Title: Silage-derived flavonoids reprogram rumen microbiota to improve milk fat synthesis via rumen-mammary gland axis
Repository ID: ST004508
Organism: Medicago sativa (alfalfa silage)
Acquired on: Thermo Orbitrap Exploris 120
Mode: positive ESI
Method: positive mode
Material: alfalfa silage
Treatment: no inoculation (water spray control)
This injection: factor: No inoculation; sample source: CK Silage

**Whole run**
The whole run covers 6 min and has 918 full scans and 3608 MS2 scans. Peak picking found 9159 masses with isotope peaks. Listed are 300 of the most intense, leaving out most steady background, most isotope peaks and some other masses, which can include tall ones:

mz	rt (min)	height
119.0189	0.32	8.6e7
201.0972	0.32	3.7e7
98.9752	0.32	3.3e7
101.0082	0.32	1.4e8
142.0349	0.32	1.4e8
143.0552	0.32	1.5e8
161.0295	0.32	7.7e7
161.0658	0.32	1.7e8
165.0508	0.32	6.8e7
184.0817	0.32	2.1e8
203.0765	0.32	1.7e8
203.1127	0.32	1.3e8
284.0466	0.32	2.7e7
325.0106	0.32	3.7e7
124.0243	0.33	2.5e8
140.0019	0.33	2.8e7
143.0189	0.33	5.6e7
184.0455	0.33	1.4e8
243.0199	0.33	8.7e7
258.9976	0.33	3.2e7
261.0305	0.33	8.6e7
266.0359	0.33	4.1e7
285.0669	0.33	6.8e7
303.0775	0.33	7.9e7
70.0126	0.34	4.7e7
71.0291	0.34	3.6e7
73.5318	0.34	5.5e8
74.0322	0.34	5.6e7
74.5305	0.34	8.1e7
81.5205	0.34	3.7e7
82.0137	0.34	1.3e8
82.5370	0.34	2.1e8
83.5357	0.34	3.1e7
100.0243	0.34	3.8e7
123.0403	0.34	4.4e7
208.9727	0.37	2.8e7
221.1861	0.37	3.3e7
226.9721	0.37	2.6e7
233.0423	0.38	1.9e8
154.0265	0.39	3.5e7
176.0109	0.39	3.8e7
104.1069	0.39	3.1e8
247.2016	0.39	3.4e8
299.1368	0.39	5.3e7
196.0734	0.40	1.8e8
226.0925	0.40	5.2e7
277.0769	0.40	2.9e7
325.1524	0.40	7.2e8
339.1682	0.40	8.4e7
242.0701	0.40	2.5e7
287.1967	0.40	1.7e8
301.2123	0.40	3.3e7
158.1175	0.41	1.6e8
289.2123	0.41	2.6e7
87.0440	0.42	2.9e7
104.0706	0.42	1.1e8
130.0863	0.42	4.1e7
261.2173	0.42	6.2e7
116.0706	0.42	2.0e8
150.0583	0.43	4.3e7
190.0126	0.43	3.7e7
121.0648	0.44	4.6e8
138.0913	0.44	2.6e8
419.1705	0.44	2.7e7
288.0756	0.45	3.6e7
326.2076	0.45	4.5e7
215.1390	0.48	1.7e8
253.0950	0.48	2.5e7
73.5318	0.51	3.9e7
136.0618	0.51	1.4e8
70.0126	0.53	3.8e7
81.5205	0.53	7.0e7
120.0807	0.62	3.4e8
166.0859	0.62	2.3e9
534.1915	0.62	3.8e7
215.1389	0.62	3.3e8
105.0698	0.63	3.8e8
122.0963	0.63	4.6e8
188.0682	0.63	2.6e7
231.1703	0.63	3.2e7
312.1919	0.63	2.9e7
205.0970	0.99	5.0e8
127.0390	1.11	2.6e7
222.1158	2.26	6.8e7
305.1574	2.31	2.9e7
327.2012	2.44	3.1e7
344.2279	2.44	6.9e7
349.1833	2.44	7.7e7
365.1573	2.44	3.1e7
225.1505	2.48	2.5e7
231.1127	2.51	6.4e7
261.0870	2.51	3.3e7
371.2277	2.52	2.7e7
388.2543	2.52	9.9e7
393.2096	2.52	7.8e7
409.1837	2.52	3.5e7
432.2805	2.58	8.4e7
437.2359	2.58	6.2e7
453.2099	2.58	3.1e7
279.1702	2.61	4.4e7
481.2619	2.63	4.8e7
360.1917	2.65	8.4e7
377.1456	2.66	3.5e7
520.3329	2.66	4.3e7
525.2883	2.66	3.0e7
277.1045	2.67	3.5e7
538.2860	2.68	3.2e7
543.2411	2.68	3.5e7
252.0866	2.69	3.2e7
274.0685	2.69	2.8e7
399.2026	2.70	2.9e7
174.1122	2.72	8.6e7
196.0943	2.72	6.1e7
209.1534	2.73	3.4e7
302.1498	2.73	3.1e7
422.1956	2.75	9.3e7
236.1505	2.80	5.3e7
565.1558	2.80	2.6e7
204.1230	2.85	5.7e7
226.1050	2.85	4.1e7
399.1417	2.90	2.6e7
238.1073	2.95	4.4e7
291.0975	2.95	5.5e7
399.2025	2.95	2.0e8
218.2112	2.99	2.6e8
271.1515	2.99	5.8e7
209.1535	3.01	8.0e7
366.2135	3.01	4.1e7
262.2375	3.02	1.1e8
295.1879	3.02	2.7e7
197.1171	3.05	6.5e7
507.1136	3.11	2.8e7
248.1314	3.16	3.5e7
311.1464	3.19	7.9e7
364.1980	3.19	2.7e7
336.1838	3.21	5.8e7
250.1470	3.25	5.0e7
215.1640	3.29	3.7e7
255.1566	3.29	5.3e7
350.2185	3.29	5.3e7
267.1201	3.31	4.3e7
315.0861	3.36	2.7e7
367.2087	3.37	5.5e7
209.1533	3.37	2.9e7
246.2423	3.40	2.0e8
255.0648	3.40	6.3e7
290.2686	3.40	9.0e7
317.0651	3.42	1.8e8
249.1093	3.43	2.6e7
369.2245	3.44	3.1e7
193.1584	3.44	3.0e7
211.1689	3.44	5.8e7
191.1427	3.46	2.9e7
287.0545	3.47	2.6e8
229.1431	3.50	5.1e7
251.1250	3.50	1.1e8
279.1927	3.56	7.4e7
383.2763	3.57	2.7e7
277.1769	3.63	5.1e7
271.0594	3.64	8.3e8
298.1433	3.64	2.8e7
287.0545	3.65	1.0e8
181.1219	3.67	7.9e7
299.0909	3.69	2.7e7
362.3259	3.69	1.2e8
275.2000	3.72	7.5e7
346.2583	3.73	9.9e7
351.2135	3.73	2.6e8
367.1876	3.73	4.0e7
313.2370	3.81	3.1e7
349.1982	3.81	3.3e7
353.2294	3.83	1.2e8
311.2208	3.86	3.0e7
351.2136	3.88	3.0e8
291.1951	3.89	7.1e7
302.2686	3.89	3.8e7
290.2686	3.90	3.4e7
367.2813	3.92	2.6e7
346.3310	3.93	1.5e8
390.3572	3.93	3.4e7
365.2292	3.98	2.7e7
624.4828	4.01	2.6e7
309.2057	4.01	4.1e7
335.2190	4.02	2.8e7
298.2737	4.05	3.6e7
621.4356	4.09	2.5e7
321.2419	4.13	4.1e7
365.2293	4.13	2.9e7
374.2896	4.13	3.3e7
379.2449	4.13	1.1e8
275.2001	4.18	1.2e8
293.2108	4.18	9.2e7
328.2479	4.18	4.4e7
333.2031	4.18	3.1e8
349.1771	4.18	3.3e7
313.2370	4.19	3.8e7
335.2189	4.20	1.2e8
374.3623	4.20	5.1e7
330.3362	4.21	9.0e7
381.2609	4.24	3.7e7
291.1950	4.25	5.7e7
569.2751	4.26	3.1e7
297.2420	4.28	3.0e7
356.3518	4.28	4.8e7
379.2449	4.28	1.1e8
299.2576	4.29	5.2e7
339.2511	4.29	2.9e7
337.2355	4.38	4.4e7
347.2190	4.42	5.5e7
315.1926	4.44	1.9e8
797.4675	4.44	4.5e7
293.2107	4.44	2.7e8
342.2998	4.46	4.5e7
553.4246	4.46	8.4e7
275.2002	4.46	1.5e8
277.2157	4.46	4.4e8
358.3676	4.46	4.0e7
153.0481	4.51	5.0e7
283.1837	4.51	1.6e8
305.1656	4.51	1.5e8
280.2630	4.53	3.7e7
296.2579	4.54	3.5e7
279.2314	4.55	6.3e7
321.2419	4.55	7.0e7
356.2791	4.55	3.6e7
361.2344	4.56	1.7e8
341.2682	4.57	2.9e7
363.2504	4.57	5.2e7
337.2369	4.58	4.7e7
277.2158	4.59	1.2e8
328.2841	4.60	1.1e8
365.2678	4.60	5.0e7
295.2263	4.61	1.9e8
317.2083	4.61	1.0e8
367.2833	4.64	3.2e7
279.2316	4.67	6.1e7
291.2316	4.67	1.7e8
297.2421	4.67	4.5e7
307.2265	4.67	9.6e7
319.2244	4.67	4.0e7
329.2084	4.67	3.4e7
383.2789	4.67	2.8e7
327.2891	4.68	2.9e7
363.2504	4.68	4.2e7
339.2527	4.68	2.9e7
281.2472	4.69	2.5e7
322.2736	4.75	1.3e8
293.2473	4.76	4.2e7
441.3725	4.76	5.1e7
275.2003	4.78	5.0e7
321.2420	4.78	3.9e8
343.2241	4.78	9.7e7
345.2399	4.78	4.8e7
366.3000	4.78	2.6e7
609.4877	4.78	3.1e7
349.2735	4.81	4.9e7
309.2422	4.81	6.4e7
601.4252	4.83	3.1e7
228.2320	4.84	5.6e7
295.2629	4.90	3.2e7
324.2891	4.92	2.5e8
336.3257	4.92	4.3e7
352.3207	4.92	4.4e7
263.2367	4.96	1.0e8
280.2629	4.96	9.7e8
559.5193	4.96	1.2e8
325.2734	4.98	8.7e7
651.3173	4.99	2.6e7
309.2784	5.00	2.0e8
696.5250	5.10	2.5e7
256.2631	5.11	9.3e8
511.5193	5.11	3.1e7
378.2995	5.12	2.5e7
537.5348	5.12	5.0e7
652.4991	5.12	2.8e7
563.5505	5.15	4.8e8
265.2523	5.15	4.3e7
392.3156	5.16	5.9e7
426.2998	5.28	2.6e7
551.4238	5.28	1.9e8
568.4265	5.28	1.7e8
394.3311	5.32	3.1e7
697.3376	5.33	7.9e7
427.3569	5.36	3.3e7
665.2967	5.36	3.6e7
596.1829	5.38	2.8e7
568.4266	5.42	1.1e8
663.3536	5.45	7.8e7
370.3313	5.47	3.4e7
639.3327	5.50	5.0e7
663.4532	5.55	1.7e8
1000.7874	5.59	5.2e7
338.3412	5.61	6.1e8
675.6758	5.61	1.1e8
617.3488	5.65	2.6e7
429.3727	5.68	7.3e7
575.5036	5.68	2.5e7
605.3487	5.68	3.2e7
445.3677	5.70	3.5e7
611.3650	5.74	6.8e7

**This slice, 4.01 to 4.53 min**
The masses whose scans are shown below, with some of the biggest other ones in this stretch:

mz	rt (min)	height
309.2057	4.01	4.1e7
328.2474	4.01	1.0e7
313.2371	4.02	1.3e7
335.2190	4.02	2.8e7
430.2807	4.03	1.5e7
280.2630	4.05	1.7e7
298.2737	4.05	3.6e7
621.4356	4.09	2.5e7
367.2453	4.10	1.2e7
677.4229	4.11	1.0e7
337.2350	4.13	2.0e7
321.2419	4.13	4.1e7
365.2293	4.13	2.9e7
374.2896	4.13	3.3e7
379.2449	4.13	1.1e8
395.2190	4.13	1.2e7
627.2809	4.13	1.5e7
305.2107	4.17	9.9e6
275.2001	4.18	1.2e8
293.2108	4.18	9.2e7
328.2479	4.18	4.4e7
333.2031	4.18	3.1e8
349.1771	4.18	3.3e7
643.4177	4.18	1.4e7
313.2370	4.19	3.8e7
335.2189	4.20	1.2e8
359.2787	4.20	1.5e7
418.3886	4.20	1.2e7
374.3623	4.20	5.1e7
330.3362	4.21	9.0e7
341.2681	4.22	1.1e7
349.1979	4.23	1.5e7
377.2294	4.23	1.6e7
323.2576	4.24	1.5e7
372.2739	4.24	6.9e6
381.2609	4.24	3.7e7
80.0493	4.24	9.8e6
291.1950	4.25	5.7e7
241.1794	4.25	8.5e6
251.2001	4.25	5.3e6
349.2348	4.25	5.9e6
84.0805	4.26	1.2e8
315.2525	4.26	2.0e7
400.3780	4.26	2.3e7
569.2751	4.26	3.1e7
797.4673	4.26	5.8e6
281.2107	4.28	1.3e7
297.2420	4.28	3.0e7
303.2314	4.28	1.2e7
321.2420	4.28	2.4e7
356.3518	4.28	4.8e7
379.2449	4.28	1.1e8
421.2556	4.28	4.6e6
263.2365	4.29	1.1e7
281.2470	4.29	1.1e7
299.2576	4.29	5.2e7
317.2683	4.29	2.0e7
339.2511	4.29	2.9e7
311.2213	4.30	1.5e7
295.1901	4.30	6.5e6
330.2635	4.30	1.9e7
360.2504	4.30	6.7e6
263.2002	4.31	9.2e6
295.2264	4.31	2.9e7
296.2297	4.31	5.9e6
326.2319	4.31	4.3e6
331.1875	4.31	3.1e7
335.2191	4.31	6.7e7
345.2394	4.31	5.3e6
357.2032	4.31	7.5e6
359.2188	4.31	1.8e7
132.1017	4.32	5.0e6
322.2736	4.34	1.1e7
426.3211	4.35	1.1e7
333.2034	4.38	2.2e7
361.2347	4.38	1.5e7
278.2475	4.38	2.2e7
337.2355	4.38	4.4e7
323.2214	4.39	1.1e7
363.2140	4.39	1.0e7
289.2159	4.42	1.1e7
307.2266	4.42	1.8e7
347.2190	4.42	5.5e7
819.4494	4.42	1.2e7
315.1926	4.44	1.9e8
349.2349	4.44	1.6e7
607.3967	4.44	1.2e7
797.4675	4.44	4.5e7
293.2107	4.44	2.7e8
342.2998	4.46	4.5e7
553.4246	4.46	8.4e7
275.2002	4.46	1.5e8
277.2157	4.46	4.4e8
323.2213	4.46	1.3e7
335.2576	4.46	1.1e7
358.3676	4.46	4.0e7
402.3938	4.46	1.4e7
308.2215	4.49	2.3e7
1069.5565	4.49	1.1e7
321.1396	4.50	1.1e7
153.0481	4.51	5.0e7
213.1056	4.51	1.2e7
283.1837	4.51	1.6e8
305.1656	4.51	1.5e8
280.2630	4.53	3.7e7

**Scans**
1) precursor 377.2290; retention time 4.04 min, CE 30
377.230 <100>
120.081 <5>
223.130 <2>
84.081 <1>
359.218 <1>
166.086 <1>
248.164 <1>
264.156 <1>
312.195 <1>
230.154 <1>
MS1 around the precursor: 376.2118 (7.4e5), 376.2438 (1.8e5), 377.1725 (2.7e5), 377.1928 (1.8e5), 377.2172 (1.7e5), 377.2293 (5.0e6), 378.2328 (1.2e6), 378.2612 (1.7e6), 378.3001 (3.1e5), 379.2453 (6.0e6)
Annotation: Losses from the precursor: H2O to 359.218. By mass alone: 120.081 C8H10N+, 84.081 C5H10N+. Often a marker: 120.081 (phenylalanine immonium), 84.081 (lysine or pipecolate immonium); isomers are possible.

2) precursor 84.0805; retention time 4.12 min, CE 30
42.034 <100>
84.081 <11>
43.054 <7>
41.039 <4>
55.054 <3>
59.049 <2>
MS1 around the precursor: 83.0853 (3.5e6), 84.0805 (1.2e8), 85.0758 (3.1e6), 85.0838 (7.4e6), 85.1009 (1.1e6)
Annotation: Ion C5H10N+, likely [M+H]+ of C5H9N; structure open. Estimated probability 0.89. Likely class: Organonitrogen compounds.
Chance of each structure for C5H9N [M+H]+: Isovaleronitrile, CC(C)CC#N: 0.32; none of these: 0.68
Peaks: m/z 42.034 C2H4N+; m/z 43.054 C3H7+; m/z 84.081 C5H10N+ (precursor)

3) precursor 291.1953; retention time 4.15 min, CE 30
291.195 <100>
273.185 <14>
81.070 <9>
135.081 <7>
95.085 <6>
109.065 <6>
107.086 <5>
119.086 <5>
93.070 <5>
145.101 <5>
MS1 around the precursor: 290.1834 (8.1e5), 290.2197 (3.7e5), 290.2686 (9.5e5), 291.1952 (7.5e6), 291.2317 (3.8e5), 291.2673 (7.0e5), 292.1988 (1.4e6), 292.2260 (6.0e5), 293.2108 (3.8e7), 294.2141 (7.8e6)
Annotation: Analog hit: FA 18:2;O3 | [M+H-2H2O]+ | delta -2.0157 | -H2. That gives C18H27O3+. The formula is firmer than the structure.
Peaks: m/z 81.070 C6H9+; m/z 93.070 C7H9+; m/z 95.085 C7H11+; m/z 107.086 C8H11+; m/z 109.065 C7H9O+; m/z 119.086 C9H11+; m/z 135.081 C9H11O+; m/z 145.101 C11H13+; m/z 273.185 C18H25O2+; m/z 291.195 C18H27O3+ (precursor)

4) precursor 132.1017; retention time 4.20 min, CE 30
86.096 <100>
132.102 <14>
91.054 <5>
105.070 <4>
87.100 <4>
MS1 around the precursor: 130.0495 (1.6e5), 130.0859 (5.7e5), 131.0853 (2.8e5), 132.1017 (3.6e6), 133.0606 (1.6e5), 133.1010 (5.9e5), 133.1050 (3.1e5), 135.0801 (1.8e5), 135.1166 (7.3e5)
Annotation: Ion C6H14NO2+, likely [M+H]+ of C6H13NO2; structure open. Estimated probability 0.99.
Chance of each structure for C6H13NO2 [M+H]+: 2-(propylamino)propanoic acid, CCCNC(C)C(=O)O: 0.07; Leucine, CC(C)CC(N)C(=O)O: 0.07; none of these: 0.86
Peaks: m/z 86.096 C5H12N+; m/z 132.102 C6H14NO2+ (precursor)

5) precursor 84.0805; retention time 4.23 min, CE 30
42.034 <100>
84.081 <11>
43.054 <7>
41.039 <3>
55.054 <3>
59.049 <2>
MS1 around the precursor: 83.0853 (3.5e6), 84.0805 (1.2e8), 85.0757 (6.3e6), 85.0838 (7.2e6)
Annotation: The ion is C5H10N+. Estimated probability 0.99. Likely class: Organonitrogen compounds. Possibly formed in the source.
Peaks: m/z 42.034 C2H4N+; m/z 43.054 C3H7+; m/z 84.081 C5H10N+ (precursor)

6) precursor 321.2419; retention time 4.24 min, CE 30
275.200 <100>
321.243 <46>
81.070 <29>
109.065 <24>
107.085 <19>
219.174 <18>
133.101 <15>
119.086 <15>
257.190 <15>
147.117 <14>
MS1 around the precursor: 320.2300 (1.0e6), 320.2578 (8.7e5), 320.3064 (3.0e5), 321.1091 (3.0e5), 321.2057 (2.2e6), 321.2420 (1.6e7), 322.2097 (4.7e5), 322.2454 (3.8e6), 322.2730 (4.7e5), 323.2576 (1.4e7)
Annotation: Tentatively the lipid FA 18:4;O ethyl ester (C20H32O3, [M+H]+). Estimated probability 0.67.
Peaks: m/z 81.070 C6H9+; m/z 107.085 C8H11+; m/z 109.065 C7H9O+; m/z 119.086 C9H11+; m/z 133.101 C10H13+; m/z 147.117 C11H15+; m/z 219.174 C15H23O+; m/z 257.190 C18H25O+; m/z 275.200 C18H27O2+; m/z 321.243 C20H33O3+ (precursor)

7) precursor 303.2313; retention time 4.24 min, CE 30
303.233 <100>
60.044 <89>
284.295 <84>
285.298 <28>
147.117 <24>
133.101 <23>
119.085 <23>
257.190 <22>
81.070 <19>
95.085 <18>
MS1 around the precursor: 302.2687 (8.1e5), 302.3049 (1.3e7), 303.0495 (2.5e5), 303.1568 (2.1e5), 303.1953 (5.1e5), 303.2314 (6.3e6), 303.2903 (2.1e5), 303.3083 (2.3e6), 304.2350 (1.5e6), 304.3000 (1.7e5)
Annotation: Tentative composition C20H31O2+. Estimated probability 0.56.
Peaks: m/z 81.070 C6H9+; m/z 95.085 C7H11+; m/z 119.085 C9H11+; m/z 133.101 C10H13+; m/z 147.117 C11H15+; m/z 257.190 C18H25O+; m/z 303.233 C20H31O2+ (precursor)

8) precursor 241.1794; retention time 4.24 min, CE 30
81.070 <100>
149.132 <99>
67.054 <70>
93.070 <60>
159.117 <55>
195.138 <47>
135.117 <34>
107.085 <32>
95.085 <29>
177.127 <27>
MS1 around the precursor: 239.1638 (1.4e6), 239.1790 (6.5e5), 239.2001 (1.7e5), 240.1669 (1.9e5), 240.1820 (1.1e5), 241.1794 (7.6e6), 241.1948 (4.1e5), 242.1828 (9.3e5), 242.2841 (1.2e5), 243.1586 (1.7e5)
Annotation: Tentatively the lipid FA 12:2;O ethyl ester (C14H24O3, [M+H]+). Estimated probability 0.57.
Peaks: m/z 67.054 C5H7+; m/z 81.070 C6H9+; m/z 93.070 C7H9+; m/z 95.085 C7H11+; m/z 107.085 C8H11+; m/z 135.117 C10H15+; m/z 149.132 C11H17+; m/z 159.117 C12H15+; m/z 177.127 C12H17O+; m/z 195.138 C12H19O2+

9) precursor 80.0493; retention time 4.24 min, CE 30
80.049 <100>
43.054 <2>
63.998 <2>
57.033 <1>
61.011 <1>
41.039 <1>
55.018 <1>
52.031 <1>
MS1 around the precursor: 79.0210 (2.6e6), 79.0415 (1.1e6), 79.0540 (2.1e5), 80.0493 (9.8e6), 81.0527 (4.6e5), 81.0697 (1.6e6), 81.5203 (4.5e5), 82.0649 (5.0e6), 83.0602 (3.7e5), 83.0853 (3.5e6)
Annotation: Tentative composition C5H6N+.

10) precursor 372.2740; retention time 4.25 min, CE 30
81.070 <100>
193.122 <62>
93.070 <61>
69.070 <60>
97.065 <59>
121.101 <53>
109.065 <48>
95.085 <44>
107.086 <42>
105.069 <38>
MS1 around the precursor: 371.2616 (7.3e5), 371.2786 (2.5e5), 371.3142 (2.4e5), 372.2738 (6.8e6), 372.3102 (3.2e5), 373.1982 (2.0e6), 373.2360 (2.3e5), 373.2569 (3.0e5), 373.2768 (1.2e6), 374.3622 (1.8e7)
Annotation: The ion is C20H38NO5+. Estimated probability 0.99.
Peaks: m/z 69.070 C5H9+; m/z 81.070 C6H9+; m/z 93.070 C7H9+; m/z 95.085 C7H11+; m/z 97.065 C6H9O+; m/z 105.069 C8H9+; m/z 107.086 C8H11+; m/z 109.065 C7H9O+; m/z 121.101 C9H13+; m/z 193.122 C12H17O2+

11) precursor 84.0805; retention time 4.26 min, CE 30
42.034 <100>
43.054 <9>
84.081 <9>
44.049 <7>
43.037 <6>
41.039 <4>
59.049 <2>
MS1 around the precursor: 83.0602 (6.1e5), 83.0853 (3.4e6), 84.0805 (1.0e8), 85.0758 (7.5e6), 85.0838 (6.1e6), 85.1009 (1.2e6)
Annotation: The ion is C5H10N+. Estimated probability 0.99. Likely class: Organonitrogen compounds. Possibly formed in the source.
Peaks: m/z 41.039 C3H5+; m/z 42.034 C2H4N+; m/z 43.054 C3H7+; m/z 44.049 C2H6N+; m/z 84.081 C5H10N+ (precursor)

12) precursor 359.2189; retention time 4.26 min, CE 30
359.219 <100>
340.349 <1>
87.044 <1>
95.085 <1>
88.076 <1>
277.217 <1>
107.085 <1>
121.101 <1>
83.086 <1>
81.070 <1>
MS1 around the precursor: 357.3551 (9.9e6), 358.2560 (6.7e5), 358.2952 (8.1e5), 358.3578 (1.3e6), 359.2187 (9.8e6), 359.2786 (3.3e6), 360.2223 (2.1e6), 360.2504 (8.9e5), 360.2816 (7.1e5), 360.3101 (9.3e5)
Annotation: Tentative composition C20H32NaO4+. Estimated probability 0.65.
Peaks: m/z 81.070 C6H9+; m/z 83.086 C6H11+; m/z 87.044 C4H7O2+; m/z 95.085 C7H11+; m/z 107.085 C8H11+; m/z 121.101 C9H13+; m/z 277.217 C18H29O2+; m/z 359.219 C20H32NaO4+ (precursor)

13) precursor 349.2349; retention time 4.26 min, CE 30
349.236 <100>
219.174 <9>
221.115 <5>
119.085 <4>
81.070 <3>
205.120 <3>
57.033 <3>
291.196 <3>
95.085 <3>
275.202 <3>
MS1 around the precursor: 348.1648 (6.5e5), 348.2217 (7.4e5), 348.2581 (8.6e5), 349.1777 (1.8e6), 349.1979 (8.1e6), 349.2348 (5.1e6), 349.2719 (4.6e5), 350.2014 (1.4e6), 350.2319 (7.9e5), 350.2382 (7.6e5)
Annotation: The ion is C19H34NaO4+. This ion alone may not settle the call. Estimated probability 0.93.
Peaks: m/z 57.033 C3H5O+; m/z 81.070 C6H9+; m/z 95.085 C7H11+; m/z 119.085 C9H11+; m/z 205.120 C11H18NaO2+; m/z 219.174 C15H23O+; m/z 221.115 C11H18NaO3+; m/z 275.202 C18H27O2+; m/z 349.236 C19H34NaO4+ (precursor)

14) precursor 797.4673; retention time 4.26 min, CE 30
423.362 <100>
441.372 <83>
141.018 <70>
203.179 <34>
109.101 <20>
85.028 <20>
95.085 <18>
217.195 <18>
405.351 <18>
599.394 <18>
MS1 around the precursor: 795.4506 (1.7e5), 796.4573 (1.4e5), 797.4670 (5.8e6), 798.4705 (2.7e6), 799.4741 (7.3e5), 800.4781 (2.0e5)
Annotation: [M+H]+ of C42H68O14; a weak lead is Soyasaponin III, CC1(C)CC(O)C2(C)CCC3(C)C(=CCC4C5(C)CCC(OC6OC(C(=O)O)C(O)C(O)C6OC6OC(CO)C(O)C(O)C6O)C(C)(CO)C5CCC43C)C2C1 or something close to it. Estimated probability 0.52.
Chance of each structure for C42H68O14 [M+H]+: Soyasaponin III, CC1(C)CC(O)C2(C)CCC3(C)C(=CCC4C5(C)CCC(OC6OC(C(=O)O)C(O)C(O)C6OC6OC(CO)C(O)C(O)C6O)C(C)(CO)C5CCC43C)C2C1: 0.29; none of these: 0.71
Peaks: m/z 85.028 C4H5O2+; m/z 95.085 C7H11+; m/z 109.101 C8H13+; m/z 141.018 C6H5O4+; m/z 203.179 C15H23+; m/z 217.195 C16H25+; m/z 405.351 C30H45+; m/z 423.362 C30H47O+; m/z 441.372 C30H49O2+; m/z 599.394 C36H55O7+

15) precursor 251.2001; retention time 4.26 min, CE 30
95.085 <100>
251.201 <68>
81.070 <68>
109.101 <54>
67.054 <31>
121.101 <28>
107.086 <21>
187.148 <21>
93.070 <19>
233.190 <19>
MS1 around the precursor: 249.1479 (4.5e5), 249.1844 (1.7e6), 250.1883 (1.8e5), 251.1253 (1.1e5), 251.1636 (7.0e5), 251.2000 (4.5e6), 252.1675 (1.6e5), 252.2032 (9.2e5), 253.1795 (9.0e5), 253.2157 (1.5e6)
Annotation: The ion is C16H27O2+. Estimated probability 1.00. Likely class: Fatty Acyls.
Peaks: m/z 67.054 C5H7+; m/z 81.070 C6H9+; m/z 93.070 C7H9+; m/z 95.085 C7H11+; m/z 107.086 C8H11+; m/z 109.101 C8H13+; m/z 121.101 C9H13+; m/z 187.148 C14H19+; m/z 233.190 C16H25O+; m/z 251.201 C16H27O2+ (precursor)

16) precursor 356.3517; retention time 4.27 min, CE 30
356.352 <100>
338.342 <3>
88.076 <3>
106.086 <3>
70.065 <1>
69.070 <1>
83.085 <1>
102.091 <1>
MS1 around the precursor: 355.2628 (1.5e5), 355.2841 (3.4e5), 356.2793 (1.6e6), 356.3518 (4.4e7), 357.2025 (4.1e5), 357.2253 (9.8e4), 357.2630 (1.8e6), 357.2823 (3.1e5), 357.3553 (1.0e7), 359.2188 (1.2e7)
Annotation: The ion is C22H46NO2+. Estimated probability 1.00.
Peaks: m/z 69.070 C5H9+; m/z 70.065 C4H8N+; m/z 83.085 C6H11+; m/z 88.076 C4H10NO+; m/z 102.091 C5H12NO+; m/z 106.086 C4H12NO2+; m/z 338.342 C22H44NO+; m/z 356.352 C22H46NO2+ (precursor)

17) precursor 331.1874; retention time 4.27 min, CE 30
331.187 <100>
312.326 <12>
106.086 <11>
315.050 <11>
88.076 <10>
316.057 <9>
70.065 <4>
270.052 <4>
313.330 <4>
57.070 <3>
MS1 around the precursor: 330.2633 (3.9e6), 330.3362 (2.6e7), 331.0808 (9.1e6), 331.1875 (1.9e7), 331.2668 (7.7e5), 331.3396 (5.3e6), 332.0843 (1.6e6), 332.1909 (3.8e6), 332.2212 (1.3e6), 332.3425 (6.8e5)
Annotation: By mass alone: 106.086 C4H12NO2+, 88.076 C4H10NO+, 70.065 C4H8N+, 57.070 C4H9+. Often a marker: 70.065 (proline immonium); isomers are possible.

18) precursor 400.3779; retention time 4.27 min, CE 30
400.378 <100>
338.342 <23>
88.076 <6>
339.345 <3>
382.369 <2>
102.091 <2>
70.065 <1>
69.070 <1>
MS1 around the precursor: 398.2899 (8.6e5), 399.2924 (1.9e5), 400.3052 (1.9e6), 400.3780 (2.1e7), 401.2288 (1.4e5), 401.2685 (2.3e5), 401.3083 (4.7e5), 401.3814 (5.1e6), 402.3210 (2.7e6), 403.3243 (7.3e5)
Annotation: Ion C24H50NO3+, likely [M+H]+ of C24H49NO3; structure open. Estimated probability 0.90.
Chance of each structure for C24H49NO3 [M+H]+: CCCCCCCCC=CCCCCCCCCN(CCO)CCOCCO: 0.46; none of these: 0.54
Peaks: m/z 88.076 C4H10NO+; m/z 102.091 C5H12NO+; m/z 338.342 C22H44NO+; m/z 382.369 C24H48NO2+; m/z 400.378 C24H50NO3+ (precursor)

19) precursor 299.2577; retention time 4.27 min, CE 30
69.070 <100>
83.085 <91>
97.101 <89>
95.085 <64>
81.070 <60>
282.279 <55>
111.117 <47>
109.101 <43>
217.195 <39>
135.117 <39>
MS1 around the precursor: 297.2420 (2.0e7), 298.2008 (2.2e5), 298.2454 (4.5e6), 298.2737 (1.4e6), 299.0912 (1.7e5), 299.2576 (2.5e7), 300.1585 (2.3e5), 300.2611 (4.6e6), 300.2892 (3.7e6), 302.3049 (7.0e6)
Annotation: The ion is C18H35O3+. Estimated probability 1.00.
Peaks: m/z 69.070 C5H9+; m/z 81.070 C6H9+; m/z 83.085 C6H11+; m/z 95.085 C7H11+; m/z 97.101 C7H13+; m/z 109.101 C8H13+; m/z 111.117 C8H15+; m/z 135.117 C10H15+; m/z 217.195 C16H25+

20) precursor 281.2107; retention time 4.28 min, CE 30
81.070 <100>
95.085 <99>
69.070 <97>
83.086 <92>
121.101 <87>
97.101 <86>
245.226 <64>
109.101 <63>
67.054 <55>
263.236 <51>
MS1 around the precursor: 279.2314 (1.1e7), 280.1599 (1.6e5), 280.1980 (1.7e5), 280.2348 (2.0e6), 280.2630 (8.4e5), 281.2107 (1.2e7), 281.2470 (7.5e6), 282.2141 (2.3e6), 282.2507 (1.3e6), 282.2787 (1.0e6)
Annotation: The ion is C17H29O3+. Estimated probability 0.95.
Peaks: m/z 67.054 C5H7+; m/z 69.070 C5H9+; m/z 81.070 C6H9+; m/z 83.086 C6H11+; m/z 95.085 C7H11+; m/z 97.101 C7H13+; m/z 109.101 C8H13+; m/z 121.101 C9H13+

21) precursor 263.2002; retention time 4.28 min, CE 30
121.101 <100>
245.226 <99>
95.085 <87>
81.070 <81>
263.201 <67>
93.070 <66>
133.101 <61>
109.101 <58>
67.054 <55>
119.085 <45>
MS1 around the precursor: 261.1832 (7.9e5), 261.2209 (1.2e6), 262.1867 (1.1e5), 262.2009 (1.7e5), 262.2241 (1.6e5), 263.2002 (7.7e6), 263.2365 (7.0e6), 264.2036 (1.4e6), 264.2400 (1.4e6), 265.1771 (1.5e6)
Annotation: The ion is C17H27O2+. Estimated probability 1.00. Likely class: Fatty Acyls.
Peaks: m/z 67.054 C5H7+; m/z 81.070 C6H9+; m/z 93.070 C7H9+; m/z 95.085 C7H11+; m/z 109.101 C8H13+; m/z 119.085 C9H11+; m/z 121.101 C9H13+; m/z 133.101 C10H13+; m/z 263.201 C17H27O2+ (precursor)

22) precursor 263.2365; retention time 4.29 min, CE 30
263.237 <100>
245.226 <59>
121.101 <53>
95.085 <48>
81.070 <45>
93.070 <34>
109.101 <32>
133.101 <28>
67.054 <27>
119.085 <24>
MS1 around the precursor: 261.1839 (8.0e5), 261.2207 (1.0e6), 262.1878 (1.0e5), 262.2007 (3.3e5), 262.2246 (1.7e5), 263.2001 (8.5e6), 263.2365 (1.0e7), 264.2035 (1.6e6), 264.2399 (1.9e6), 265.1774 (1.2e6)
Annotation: The ion is C18H31O+. Estimated probability 1.00. Likely class: Fatty Acyls.
Peaks: m/z 67.054 C5H7+; m/z 81.070 C6H9+; m/z 93.070 C7H9+; m/z 95.085 C7H11+; m/z 109.101 C8H13+; m/z 119.085 C9H11+; m/z 121.101 C9H13+; m/z 133.101 C10H13+; m/z 245.226 C18H29+; m/z 263.237 C18H31O+ (precursor)

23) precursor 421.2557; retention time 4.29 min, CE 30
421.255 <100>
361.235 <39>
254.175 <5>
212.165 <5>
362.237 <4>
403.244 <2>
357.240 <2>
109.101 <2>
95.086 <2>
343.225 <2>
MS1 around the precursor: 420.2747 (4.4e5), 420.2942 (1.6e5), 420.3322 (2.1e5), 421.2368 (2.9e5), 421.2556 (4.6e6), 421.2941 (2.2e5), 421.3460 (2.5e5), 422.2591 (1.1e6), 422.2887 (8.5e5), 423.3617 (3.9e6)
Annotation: Ion C22H38NaO6+, likely [M+Na]+ of C22H38O6; structure open. Estimated probability 0.94. Likely class: Prenol lipids.
Peaks: m/z 95.086 C7H11+; m/z 109.101 C8H13+; m/z 357.240 C21H34NaO3+; m/z 361.235 C20H34NaO4+; m/z 403.244 C22H36NaO5+; m/z 421.255 C22H38NaO6+ (precursor)

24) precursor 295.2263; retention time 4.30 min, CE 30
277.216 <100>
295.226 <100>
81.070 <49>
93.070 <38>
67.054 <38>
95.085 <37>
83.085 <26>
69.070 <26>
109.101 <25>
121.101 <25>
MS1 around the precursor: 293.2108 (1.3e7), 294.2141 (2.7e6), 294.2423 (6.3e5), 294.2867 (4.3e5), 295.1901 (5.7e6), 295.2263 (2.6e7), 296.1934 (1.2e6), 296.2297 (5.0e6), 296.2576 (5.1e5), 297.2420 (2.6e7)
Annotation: The ion is C18H31O3+. Estimated probability 1.00.
Peaks: m/z 67.054 C5H7+; m/z 69.070 C5H9+; m/z 81.070 C6H9+; m/z 83.085 C6H11+; m/z 93.070 C7H9+; m/z 95.085 C7H11+; m/z 109.101 C8H13+; m/z 121.101 C9H13+; m/z 277.216 C18H29O2+; m/z 295.226 C18H31O3+ (precursor)

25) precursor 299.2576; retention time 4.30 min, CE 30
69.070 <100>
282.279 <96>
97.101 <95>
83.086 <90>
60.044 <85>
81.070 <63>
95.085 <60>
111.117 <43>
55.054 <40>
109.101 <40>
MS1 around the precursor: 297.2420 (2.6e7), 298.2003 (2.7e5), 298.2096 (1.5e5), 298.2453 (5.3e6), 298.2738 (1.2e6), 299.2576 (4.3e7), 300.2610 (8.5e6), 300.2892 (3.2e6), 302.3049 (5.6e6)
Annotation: The ion is C18H35O3+. Estimated probability 0.99.
Peaks: m/z 55.054 C4H7+; m/z 69.070 C5H9+; m/z 81.070 C6H9+; m/z 83.086 C6H11+; m/z 95.085 C7H11+; m/z 97.101 C7H13+; m/z 109.101 C8H13+; m/z 111.117 C8H15+

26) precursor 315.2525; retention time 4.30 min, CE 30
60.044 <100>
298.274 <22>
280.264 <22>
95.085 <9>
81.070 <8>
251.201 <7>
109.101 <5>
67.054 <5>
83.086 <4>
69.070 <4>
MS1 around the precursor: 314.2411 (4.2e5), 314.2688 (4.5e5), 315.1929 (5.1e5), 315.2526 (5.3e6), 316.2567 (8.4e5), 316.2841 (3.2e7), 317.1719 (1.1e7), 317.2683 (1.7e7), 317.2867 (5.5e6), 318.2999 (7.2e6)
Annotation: Tentative composition C18H35O4+. This ion alone may not settle the call. Much of the strong signal is not assigned to this ion.

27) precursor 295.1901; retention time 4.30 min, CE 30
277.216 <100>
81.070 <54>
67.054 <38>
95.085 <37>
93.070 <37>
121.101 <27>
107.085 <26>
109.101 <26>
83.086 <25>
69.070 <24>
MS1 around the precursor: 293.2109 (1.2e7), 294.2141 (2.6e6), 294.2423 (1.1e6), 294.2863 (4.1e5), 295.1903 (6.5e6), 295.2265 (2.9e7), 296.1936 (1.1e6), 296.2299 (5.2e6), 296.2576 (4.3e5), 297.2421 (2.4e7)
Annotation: The ion is C17H27O4+. This ion alone may not settle the call. Estimated probability 0.98. The spectrum may be mixed.
Peaks: m/z 67.054 C5H7+; m/z 69.070 C5H9+; m/z 81.070 C6H9+; m/z 83.086 C6H11+; m/z 93.070 C7H9+; m/z 95.085 C7H11+; m/z 107.085 C8H11+; m/z 109.101 C8H13+; m/z 121.101 C9H13+

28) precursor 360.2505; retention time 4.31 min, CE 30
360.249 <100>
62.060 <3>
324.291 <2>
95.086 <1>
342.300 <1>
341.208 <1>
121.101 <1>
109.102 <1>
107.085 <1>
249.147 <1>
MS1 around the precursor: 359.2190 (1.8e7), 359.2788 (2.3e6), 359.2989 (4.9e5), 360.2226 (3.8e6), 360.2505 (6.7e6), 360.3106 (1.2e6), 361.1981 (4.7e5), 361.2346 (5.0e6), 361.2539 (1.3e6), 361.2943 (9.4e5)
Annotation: The ion is C20H35NNaO3+. This ion alone may not settle the call. Estimated probability 0.97.
Peaks: m/z 62.060 C2H8NO+; m/z 95.086 C7H11+; m/z 107.085 C8H11+; m/z 109.102 C8H13+; m/z 121.101 C9H13+; m/z 249.147 C13H22NaO3+; m/z 360.249 C20H35NNaO3+ (precursor)

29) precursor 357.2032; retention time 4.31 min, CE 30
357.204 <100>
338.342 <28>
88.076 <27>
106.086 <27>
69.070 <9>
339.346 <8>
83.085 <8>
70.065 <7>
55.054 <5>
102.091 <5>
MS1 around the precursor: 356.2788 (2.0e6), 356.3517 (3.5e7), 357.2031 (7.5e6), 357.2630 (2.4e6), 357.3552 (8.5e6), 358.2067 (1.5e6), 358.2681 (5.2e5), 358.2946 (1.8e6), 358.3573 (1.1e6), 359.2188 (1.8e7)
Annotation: By mass alone: 106.086 C4H12NO2+, 102.091 C5H12NO+, 88.076 C4H10NO+, 83.085 C6H11+, 70.065 C4H8N+, 69.070 C5H9+, 55.054 C4H7+. Often a marker: 70.065 (proline immonium); isomers are possible. The spectrum may be mixed.

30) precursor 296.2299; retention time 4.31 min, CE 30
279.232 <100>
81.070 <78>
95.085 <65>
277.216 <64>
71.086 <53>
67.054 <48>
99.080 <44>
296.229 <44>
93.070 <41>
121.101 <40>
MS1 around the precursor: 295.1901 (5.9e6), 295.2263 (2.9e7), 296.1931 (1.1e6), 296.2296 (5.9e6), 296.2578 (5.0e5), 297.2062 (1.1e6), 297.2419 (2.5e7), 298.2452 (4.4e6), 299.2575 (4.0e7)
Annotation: The ion is C18H31O3+. The selected precursor is its M+1 isotope peak. Estimated probability 0.98.

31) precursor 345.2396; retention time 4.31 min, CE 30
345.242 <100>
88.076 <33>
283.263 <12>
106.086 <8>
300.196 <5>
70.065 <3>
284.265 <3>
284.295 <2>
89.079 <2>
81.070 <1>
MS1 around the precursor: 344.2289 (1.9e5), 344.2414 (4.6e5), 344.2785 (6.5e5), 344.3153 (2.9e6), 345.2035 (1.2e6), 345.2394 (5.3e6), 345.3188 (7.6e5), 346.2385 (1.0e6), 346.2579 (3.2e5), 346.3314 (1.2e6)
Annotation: By mass alone: 106.086 C4H12NO2+, 88.076 C4H10NO+, 70.065 C4H8N+.

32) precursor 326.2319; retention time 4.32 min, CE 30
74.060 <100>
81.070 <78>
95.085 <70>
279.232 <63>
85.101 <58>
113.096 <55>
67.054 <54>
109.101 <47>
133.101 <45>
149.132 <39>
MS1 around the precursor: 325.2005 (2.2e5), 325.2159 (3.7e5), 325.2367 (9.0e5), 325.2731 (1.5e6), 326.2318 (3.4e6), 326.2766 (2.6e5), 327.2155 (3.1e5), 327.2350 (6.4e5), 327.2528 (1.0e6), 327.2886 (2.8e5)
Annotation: The ion is C18H32NO4+. Estimated probability 0.98.
Peaks: m/z 67.054 C5H7+; m/z 74.060 C3H8NO+; m/z 81.070 C6H9+; m/z 85.101 C6H13+; m/z 95.085 C7H11+; m/z 109.101 C8H13+; m/z 113.096 C7H13O+; m/z 133.101 C10H13+; m/z 149.132 C11H17+

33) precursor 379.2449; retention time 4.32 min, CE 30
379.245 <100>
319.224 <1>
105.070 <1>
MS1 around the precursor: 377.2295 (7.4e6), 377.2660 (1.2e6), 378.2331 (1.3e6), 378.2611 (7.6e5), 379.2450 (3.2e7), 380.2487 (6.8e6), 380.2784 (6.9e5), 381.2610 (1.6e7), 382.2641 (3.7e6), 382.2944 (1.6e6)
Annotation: Tentative composition C20H36NaO5+. A better scan would help confirm this. Estimated probability 0.90.
Peaks: m/z 105.070 C8H9+; m/z 319.224 C18H32NaO3+; m/z 379.245 C20H36NaO5+ (precursor)

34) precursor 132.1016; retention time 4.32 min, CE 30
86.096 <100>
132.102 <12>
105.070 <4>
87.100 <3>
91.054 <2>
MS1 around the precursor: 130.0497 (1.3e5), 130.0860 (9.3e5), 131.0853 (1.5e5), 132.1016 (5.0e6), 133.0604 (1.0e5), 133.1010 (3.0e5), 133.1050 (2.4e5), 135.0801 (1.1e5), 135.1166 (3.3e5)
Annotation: Ion C6H14NO2+, likely [M+H]+ of C6H13NO2; structure open. Estimated probability 0.99.
Chance of each structure for C6H13NO2 [M+H]+: 2-(propylamino)propanoic acid, CCCNC(C)C(=O)O: 0.07; Leucine, CC(C)CC(N)C(=O)O: 0.07; none of these: 0.86
Peaks: m/z 86.096 C5H12N+; m/z 132.102 C6H14NO2+ (precursor)

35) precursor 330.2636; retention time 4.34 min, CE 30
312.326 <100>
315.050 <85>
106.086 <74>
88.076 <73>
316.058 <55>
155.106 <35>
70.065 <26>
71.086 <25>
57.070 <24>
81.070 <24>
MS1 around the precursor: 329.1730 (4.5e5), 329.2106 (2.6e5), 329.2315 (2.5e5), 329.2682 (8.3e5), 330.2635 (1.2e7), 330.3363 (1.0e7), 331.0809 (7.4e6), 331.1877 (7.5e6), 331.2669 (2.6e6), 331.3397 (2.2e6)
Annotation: Tentative composition C18H36NO4+. Estimated probability 0.70.
Peaks: m/z 57.070 C4H9+; m/z 71.086 C5H11+; m/z 81.070 C6H9+; m/z 155.106 C9H15O2+

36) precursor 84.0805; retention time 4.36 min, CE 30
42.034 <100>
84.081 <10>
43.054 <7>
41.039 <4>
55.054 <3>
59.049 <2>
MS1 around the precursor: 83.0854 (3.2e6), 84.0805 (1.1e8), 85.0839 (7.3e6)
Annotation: Ion C5H10N+, likely [M+H]+ of C5H9N; structure open. Estimated probability 0.89. Likely class: Organonitrogen compounds.
Chance of each structure for C5H9N [M+H]+: Isovaleronitrile, CC(C)CC#N: 0.32; none of these: 0.68
Peaks: m/z 42.034 C2H4N+; m/z 43.054 C3H7+; m/z 84.081 C5H10N+ (precursor)

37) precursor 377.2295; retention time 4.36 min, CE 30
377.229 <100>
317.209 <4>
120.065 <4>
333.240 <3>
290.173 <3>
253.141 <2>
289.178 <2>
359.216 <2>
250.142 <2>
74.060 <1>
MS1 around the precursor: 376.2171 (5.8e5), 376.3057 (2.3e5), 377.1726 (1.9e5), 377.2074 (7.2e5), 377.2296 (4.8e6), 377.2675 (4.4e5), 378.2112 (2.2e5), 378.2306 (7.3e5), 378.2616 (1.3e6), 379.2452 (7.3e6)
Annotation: Losses from the precursor: CO2 to 333.240, C2H4O2 to 317.209. By mass alone: 120.065 C4H10NO3+, 74.060 C3H8NO+.

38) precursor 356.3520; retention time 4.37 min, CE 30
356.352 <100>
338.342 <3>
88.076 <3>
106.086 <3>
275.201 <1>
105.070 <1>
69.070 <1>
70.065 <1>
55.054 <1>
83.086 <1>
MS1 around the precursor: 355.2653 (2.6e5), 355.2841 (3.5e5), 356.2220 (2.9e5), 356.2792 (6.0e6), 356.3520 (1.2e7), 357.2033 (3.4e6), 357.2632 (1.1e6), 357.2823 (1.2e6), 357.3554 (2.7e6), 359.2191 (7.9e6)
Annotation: [M+H]+ of C22H45NO2; a weak lead is n-oleyldiethanolamine, CCCCCCCCC=CCCCCCCCCN(CCO)CCO or something close to it. Estimated probability 0.70.
Peaks: m/z 55.054 C4H7+; m/z 69.070 C5H9+; m/z 70.065 C4H8N+; m/z 83.086 C6H11+; m/z 88.076 C4H10NO+; m/z 105.070 C8H9+; m/z 106.086 C4H12NO2+; m/z 338.342 C22H44NO+; m/z 356.352 C22H46NO2+ (precursor)

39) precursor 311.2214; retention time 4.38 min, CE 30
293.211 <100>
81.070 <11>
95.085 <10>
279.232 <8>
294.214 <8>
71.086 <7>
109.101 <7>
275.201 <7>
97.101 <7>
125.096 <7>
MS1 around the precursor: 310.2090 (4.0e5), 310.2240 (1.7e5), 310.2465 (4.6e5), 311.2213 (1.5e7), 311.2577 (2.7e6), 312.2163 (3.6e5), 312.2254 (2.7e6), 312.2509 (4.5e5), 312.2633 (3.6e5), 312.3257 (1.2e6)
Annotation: The ion is C18H31O4+. Estimated probability 1.00.
Peaks: m/z 71.086 C5H11+; m/z 81.070 C6H9+; m/z 95.085 C7H11+; m/z 97.101 C7H13+; m/z 109.101 C8H13+; m/z 125.096 C8H13O+; m/z 275.201 C18H27O2+; m/z 293.211 C18H29O3+

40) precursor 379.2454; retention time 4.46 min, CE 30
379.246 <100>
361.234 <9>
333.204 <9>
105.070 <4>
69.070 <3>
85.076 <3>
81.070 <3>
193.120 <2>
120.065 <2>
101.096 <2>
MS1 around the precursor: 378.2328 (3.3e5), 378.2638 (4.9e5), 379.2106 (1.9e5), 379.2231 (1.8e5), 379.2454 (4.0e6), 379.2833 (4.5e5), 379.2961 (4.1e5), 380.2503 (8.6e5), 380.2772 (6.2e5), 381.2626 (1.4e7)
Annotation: Tentative composition C20H36NaO5+. Estimated probability 0.69.
Peaks: m/z 69.070 C5H9+; m/z 81.070 C6H9+; m/z 101.096 C6H13O+; m/z 105.070 C8H9+; m/z 193.120 C10H18NaO2+; m/z 333.204 C18H30NaO4+; m/z 361.234 C20H34NaO4+; m/z 379.246 C20H36NaO5+ (precursor)

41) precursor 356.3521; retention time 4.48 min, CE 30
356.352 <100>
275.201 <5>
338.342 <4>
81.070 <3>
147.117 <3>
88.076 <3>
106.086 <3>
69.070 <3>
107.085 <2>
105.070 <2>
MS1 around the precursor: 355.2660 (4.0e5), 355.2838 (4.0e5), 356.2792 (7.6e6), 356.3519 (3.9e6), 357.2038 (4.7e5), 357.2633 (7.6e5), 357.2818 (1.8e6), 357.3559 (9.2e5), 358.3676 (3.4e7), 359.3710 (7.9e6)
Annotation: Tentative composition C22H46NO2+. Estimated probability 0.66. The spectrum may be mixed.
Peaks: m/z 69.070 C5H9+; m/z 81.070 C6H9+; m/z 88.076 C4H10NO+; m/z 105.070 C8H9+; m/z 106.086 C4H12NO2+; m/z 107.085 C8H11+; m/z 147.117 C11H15+; m/z 338.342 C22H44NO+; m/z 356.352 C22H46NO2+ (precursor)

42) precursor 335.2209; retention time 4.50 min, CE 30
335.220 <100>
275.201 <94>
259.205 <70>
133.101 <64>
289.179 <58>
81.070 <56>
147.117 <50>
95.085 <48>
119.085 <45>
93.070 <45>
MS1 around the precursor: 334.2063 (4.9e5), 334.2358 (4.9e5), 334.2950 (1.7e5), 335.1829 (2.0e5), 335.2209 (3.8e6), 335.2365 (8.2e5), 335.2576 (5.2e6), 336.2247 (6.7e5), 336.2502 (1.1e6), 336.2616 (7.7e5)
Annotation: Tentative composition C20H31O4+. This spectrum alone may not be enough to confirm it. Estimated probability 0.63. The spectrum may be mixed.
Peaks: m/z 81.070 C6H9+; m/z 93.070 C7H9+; m/z 95.085 C7H11+; m/z 119.085 C9H11+; m/z 133.101 C10H13+; m/z 147.117 C11H15+; m/z 259.205 C18H27O+; m/z 275.201 C18H27O2+; m/z 289.179 C18H25O3+; m/z 335.220 C20H31O4+ (precursor)

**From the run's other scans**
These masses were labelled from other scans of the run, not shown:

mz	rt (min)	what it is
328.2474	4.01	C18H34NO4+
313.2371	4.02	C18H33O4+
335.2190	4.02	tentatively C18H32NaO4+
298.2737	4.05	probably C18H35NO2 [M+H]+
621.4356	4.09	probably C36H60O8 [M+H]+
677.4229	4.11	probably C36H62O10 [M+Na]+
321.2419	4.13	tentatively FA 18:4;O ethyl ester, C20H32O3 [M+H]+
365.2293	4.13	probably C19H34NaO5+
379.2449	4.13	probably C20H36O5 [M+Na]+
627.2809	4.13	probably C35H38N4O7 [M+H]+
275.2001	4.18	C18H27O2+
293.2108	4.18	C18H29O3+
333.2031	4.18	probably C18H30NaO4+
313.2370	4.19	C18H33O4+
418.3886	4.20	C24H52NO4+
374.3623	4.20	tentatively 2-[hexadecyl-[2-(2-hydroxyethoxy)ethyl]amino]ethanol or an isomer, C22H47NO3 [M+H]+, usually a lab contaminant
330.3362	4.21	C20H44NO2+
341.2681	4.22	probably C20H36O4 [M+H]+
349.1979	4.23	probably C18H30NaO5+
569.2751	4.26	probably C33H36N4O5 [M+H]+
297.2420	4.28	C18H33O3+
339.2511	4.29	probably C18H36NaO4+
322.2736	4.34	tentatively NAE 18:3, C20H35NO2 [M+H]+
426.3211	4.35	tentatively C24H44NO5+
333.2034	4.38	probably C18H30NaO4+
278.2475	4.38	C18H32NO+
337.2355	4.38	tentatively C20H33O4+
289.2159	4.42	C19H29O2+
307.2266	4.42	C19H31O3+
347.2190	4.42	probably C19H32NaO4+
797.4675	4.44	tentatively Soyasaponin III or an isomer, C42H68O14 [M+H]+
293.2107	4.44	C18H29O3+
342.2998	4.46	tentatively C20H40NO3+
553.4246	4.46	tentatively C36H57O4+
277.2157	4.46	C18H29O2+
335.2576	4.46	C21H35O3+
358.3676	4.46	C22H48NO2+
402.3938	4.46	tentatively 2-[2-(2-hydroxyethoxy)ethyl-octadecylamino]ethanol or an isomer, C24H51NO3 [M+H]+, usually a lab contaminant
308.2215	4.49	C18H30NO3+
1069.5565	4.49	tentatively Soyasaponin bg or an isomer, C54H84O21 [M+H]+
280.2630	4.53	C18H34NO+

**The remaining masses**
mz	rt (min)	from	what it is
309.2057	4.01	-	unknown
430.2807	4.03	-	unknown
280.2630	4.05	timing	probably [M+H-H2O]+ of the molecule that gives 298.2737 (C18H35NO2)
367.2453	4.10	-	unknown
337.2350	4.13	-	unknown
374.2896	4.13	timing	probably [M+NH4]+ of the molecule that gives 379.2449 (C20H36O5)
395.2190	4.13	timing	probably [M+K]+ of the molecule that gives 379.2449 (C20H36O5)
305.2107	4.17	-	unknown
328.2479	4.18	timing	probably [M+NH4]+ of the molecule that gives 333.2031 (C18H30O4)
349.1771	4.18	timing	probably [M+K]+ of the molecule that gives 333.2031 (C18H30O4)
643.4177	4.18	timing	probably [2M+Na]+ of the molecule that gives 333.2031 (C18H30O4)
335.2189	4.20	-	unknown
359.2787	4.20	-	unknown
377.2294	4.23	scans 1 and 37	unknown
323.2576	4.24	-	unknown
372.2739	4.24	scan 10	C20H38NO5+
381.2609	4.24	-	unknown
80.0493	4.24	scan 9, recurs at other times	tentatively C5H6N+ (perhaps background, or a peak's tail)
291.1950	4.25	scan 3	C18H27O3+
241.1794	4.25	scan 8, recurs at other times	tentatively FA 12:2;O ethyl ester, C14H24O3 [M+H]+ (perhaps background, or a peak's tail)
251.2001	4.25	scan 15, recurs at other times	C16H27O2+ (perhaps background, or a peak's tail)
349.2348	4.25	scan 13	probably C19H34NaO4+
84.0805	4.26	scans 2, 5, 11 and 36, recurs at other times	probably C5H9N [M+H]+ (perhaps background, or a peak's tail)
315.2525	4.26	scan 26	tentatively C18H35O4+ (the spectrum may be mixed)
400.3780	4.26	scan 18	probably C24H49NO3 [M+H]+
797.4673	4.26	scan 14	tentatively Soyasaponin III or an isomer, C42H68O14 [M+H]+
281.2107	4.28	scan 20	C17H29O3+
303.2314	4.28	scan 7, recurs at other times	tentatively C20H31O2+ (perhaps background, or a peak's tail)
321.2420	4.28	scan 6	tentatively FA 18:4;O ethyl ester, C20H32O3 [M+H]+
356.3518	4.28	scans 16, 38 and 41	tentatively n-oleyldiethanolamine or an isomer, C22H45NO2 [M+H]+, usually a lab contaminant
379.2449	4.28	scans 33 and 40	tentatively C20H36NaO5+
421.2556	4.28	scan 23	probably C22H38O6 [M+Na]+
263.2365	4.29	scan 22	C18H31O+
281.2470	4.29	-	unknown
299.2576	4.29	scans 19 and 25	C18H35O3+
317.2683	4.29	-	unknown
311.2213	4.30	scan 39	C18H31O4+
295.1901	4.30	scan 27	probably C17H27O4+ (the spectrum may be mixed)
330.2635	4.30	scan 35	tentatively C18H36NO4+
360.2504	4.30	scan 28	probably C20H35NNaO3+
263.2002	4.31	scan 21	C17H27O2+
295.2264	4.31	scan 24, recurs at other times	C18H31O3+ (perhaps background, or a peak's tail)
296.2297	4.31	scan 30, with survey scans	probably an isotope peak of 295.2264
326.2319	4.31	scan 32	C18H32NO4+
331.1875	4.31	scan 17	unknown
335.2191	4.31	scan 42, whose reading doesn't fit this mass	unknown
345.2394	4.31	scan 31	unknown
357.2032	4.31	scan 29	unknown
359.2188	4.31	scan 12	tentatively C20H32NaO4+
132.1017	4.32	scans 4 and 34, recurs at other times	probably C6H13NO2 [M+H]+ (perhaps background, or a peak's tail)
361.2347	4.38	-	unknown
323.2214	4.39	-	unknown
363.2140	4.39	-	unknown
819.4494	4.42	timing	probably [M+Na]+ of the molecule that gives 797.4675 (tentatively Soyasaponin III or an isomer)
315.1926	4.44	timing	probably [M+Na]+ of the molecule that gives 293.2107 (C18H28O3)
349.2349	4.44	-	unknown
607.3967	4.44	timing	probably [2M+Na]+ of the molecule that gives 293.2107 (C18H28O3)
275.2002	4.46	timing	probably [M+H-H2O]+ of the molecule that gives 293.2107 (C18H28O3)
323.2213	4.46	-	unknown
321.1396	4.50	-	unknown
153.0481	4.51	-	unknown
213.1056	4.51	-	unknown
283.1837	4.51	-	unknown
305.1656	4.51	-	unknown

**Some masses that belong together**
- At 4.05 min, 2 masses probably come from one molecule, C18H35NO2: 298.2737 [M+H]+ and 280.2630 [M+H-H2O]+.
- At 4.13 min, 3 masses probably come from one molecule, C20H36O5: 379.2449 [M+Na]+, 374.2896 [M+NH4]+ and 395.2190 [M+K]+.
- At 4.18 min, 4 masses probably come from one molecule, C18H30O4: 333.2031 [M+Na]+, 328.2479 [M+NH4]+, 349.1771 [M+K]+ and 643.4177 [2M+Na]+.
- At 4.44 min, 2 masses probably come from one molecule, tentatively Soyasaponin III or an isomer (C42H68O14): 797.4675 [M+H]+ and 819.4494 [M+Na]+.
- At 4.44 min, 4 masses probably come from one molecule, C18H28O3: 293.2107 [M+H]+, 315.1926 [M+Na]+, 275.2002 [M+H-H2O]+ and 607.3967 [2M+Na]+.